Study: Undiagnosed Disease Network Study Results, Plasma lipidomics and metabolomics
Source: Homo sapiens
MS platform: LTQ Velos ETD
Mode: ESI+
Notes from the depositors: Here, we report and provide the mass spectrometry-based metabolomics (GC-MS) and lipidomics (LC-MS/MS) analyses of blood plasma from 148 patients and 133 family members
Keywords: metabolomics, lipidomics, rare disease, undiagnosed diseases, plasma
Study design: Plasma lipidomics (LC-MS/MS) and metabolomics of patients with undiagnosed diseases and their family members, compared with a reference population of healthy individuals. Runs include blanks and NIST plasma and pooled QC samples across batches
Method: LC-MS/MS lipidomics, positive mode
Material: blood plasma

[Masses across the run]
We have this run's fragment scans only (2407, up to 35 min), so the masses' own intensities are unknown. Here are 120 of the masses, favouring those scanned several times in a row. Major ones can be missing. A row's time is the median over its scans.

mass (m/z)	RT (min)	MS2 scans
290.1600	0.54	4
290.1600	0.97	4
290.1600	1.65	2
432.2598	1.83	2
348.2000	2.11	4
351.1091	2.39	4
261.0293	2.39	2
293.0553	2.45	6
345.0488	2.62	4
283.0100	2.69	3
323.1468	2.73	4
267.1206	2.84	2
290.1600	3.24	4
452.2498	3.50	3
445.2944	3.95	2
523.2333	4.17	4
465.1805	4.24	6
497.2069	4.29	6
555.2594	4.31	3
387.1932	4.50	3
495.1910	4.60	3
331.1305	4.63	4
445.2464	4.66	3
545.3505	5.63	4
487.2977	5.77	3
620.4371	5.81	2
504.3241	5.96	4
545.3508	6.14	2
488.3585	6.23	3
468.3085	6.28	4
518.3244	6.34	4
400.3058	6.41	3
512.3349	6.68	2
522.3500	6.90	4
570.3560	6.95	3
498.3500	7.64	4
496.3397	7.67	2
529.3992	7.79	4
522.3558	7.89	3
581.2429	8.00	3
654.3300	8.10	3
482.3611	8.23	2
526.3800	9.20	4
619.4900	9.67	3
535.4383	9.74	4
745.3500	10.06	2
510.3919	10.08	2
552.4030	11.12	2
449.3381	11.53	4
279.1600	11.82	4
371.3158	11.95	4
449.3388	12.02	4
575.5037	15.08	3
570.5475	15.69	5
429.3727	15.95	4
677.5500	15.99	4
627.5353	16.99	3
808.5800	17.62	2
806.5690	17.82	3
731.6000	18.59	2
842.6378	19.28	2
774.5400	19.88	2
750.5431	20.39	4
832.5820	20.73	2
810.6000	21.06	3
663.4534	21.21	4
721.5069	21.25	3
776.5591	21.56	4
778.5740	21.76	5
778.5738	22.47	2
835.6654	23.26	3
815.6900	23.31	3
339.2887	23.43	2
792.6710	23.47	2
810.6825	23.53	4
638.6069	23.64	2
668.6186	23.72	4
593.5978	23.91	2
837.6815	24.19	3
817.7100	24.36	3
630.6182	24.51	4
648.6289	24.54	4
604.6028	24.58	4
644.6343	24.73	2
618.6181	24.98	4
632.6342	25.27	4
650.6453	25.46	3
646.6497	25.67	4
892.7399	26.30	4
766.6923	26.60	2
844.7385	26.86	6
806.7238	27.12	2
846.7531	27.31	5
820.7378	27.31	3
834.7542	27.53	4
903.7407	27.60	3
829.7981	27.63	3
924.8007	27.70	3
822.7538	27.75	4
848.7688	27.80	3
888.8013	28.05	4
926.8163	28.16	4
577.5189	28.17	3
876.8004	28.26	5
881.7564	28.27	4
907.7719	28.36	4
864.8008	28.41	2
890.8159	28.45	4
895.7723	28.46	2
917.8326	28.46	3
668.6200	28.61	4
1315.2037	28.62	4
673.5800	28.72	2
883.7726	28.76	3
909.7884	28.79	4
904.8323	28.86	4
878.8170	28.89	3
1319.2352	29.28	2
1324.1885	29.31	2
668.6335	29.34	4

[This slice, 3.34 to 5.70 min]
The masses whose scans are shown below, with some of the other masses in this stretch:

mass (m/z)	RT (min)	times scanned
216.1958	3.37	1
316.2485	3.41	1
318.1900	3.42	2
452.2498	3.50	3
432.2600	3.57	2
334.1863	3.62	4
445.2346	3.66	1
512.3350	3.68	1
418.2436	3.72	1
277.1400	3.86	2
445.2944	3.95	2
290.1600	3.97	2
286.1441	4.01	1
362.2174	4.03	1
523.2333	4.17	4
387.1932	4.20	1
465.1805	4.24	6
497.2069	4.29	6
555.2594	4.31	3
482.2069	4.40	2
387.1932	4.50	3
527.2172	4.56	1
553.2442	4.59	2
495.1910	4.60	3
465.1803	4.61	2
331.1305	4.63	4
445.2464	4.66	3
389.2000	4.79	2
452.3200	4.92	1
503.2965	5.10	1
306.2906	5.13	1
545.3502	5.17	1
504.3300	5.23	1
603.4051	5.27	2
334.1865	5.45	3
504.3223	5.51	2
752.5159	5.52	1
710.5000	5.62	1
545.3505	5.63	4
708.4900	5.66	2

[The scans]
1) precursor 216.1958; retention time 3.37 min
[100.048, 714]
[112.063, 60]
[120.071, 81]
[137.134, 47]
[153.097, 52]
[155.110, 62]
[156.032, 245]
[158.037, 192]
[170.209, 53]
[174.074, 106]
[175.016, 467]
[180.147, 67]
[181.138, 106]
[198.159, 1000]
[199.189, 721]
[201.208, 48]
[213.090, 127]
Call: Tentative composition C12H26NO2+. This scan alone may not settle the call.

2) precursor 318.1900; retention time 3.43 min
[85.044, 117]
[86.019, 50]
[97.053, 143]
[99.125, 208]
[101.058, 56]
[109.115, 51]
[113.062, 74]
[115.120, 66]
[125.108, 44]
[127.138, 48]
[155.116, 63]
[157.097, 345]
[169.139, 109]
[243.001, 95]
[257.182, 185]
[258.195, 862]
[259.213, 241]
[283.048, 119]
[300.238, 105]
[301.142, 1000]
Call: Tentative composition C15H28NO6+. This scan alone may not settle the call.

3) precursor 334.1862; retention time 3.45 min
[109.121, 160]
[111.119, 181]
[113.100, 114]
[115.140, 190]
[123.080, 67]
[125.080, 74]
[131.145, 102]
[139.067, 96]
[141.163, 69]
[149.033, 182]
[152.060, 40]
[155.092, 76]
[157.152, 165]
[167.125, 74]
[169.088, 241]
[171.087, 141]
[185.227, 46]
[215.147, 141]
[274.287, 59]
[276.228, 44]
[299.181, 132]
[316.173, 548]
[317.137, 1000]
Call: Composition C15H28NO7+; not identified further. This scan alone may not settle the call.

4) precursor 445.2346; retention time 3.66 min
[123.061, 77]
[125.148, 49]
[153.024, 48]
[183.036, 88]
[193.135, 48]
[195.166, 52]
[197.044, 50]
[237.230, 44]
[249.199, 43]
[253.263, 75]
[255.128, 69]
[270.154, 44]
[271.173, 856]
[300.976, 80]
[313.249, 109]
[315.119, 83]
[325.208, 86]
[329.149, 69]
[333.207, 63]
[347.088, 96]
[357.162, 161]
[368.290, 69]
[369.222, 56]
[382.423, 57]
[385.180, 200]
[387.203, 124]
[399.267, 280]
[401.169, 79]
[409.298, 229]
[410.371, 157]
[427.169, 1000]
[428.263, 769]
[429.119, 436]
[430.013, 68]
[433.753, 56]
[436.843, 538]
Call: Tentative composition C24H33N2O6+. This scan alone may not settle the call. Some main peaks are unassigned, so the spectrum may be mixed.

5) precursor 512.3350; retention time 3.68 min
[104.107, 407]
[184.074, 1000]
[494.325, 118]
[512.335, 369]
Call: A weak lead: LPC 16:0;O, C24H50NO8P, [M+H]+. (p = 0.99).
Peak assignments: 104.107: C5H14NO+; 184.074: C5H15NO4P+; 494.325: C24H49NO7P+; 512.335: C24H51NO8P+ (precursor)

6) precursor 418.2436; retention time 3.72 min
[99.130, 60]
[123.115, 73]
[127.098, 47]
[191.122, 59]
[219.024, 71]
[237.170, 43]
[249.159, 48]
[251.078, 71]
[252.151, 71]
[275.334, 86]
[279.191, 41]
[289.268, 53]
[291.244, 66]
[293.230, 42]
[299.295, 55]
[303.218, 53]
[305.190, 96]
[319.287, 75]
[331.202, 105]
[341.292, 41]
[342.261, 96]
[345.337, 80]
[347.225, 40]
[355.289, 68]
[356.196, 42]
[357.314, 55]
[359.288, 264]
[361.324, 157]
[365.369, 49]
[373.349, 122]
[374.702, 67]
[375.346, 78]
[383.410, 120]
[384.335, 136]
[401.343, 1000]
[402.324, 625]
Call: Tentative composition C20H36NO8+. This scan alone may not settle the call. Some main peaks are unassigned, so the spectrum may be mixed.

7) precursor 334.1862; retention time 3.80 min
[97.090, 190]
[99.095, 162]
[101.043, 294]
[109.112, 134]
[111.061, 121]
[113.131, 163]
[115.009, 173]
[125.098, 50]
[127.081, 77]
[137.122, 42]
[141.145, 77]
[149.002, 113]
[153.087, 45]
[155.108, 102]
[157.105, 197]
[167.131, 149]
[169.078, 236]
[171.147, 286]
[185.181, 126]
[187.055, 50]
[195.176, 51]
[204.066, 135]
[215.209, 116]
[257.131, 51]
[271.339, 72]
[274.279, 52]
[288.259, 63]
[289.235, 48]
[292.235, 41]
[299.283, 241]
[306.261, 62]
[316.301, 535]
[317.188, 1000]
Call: Composition C15H28NO7+; not identified further. This scan alone may not settle the call.

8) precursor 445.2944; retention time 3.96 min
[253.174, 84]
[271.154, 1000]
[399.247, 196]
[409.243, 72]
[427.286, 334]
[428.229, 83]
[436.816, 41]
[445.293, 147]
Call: C27H41O5+; most likely C27H40O5 as [M+H]+. No structure assigned. (p = 0.91). Likely class: Steroids and steroid derivatives. This scan alone may not settle the call.
Peak assignments: 271.154: C14H23O5+; 427.286: C27H39O4+; 445.293: C27H41O5+ (precursor)

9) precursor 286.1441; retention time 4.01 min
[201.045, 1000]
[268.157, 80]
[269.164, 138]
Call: Tentative composition C17H20NO3+. This scan alone may not settle the call.

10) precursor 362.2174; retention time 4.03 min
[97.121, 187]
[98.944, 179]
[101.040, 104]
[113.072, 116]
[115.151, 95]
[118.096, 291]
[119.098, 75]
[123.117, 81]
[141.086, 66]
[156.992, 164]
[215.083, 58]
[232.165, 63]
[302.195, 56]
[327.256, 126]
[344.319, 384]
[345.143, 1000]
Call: Composition C17H32NO7+; not identified further. This scan alone may not settle the call. Some main peaks are unassigned, so the spectrum may be mixed.

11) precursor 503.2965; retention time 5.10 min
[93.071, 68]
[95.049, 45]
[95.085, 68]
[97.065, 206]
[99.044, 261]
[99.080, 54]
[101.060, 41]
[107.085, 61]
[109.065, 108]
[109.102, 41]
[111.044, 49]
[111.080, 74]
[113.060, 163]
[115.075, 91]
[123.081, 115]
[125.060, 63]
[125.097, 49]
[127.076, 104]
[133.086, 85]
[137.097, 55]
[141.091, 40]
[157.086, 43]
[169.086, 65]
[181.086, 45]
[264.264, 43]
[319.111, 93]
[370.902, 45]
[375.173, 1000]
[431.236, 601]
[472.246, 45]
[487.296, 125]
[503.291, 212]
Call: By mass alone: 137.097 C9H13O+, 133.086 C6H13O3+, 127.076 C7H11O2+, 125.060 C7H9O2+, 123.081 C8H11O+, 113.060 C6H9O2+, 109.065 C7H9O+, 107.085 C8H11+, 95.085 C7H11+, 93.071 C7H9+. No confident formula. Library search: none.

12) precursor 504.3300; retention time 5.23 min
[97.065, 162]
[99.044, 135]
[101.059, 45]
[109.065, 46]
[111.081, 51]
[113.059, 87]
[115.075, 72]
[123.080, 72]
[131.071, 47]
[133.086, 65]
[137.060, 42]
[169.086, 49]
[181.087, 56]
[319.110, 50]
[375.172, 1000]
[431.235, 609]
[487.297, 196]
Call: By mass alone: 133.086 C6H13O3+, 115.075 C6H11O2+, 111.081 C7H11O+. No confident formula. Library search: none.

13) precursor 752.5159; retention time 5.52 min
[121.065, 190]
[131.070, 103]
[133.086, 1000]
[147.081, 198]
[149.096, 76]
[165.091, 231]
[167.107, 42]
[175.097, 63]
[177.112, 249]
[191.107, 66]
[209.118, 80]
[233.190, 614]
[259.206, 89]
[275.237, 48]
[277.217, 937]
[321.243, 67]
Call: Tentatively CC(C)(C)CC(C)(C)c1ccc(OCCOCCOCCOCCOCCOCCOCCOCCOCCOCCOCCOCCO)cc1 or a related isomer (C38H70O13, [M+NH4]+). (p = 0.51).
Structure candidates for C38H70O13 [M+NH4]+, most likely first: CC(C)(C)CC(C)(C)c1ccc(OCCOCCOCCOCCOCCOCCOCCOCCOCCOCCOCCOCCO)cc1 (0.42); CCCCCCCCc1ccc(OCCOCCOCCOCCOCCOCCOCCOCCOCCOCCOCCOCCO)cc1 (0.17); other (0.41)
Peak assignments: 121.065: C8H9O+; 131.070: C6H11O3+; 133.086: C6H13O3+; 147.081: C10H11O+; 149.096: C10H13O+; 165.091: C10H13O2+; 167.107: C10H15O2+; 175.097: C8H15O4+; 177.112: C8H17O4+; 191.107: C12H15O2+; 209.118: C12H17O3+; 233.190: C16H25O+; 259.206: C18H27O+; 275.237: C19H31O+; 277.217: C18H29O2+; 321.243: C20H33O3+

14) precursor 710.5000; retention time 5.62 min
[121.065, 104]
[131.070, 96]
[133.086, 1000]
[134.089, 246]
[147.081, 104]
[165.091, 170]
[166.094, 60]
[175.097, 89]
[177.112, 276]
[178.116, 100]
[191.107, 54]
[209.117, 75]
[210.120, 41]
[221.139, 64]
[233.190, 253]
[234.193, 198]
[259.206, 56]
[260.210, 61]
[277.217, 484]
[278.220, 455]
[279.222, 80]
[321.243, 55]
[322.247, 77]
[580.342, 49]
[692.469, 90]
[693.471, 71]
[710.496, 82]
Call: By mass alone: 133.086 C6H13O3+, 131.070 C6H11O3+, 121.065 C8H9O+. Often a marker: 133.086 (polyethylene glycol unit); isomers are possible. No confident formula. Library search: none.

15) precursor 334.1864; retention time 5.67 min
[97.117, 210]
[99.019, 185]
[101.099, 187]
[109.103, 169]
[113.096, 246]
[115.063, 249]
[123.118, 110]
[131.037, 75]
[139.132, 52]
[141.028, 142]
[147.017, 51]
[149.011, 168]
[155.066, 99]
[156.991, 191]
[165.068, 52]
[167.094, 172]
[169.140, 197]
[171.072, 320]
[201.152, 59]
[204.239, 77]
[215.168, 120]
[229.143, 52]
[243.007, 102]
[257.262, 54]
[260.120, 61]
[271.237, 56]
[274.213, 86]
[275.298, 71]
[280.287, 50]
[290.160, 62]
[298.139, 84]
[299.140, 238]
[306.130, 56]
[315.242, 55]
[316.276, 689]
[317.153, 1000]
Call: Composition C15H28NO7+; not identified further. This scan alone may not settle the call.

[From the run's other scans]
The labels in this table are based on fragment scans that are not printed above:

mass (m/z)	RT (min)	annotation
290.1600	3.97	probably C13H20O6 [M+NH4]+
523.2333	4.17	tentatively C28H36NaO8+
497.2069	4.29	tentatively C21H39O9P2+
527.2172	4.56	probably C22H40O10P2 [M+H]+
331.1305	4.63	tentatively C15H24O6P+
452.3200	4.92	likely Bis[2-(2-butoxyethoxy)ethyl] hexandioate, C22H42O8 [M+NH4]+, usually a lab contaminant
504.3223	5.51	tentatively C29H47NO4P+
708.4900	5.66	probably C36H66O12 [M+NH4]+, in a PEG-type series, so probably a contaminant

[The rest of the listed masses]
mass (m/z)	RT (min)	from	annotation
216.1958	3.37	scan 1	tentatively C12H26NO2+
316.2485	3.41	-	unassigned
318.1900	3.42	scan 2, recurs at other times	tentatively C15H28NO6+ (perhaps background, or a peak's tail)
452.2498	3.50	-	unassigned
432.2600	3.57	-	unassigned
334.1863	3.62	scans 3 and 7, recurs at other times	probably C15H28NO7+ (perhaps background, or a peak's tail)
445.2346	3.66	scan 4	tentatively C24H33N2O6+ (the spectrum may be mixed)
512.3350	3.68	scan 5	tentatively LPC 16:0;O, C24H50NO8P [M+H]+
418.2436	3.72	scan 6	tentatively C20H36NO8+ (the spectrum may be mixed)
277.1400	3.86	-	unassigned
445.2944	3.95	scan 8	probably C27H40O5 [M+H]+
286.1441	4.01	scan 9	tentatively C17H20NO3+
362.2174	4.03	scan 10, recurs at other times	probably C17H32NO7+ (the spectrum may be mixed) (perhaps background, or a peak's tail)
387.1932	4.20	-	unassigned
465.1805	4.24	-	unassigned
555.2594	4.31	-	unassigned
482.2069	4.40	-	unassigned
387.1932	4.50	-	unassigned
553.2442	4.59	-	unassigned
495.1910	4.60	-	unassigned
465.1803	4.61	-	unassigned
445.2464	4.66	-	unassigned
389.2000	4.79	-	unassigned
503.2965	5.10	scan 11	unassigned
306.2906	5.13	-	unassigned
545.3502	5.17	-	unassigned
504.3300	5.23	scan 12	unassigned
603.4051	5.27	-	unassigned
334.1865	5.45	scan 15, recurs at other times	probably C15H28NO7+ (perhaps background, or a peak's tail)
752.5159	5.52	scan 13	tentatively CC(C)(C)CC(C)(C)c1ccc(OCCOCCOCCOCCOCCOCCOCCOCCOCCOCCOCCOCCO)cc1 or an isomer, C38H70O13 [M+NH4]+, usually a lab contaminant
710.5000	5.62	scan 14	unassigned
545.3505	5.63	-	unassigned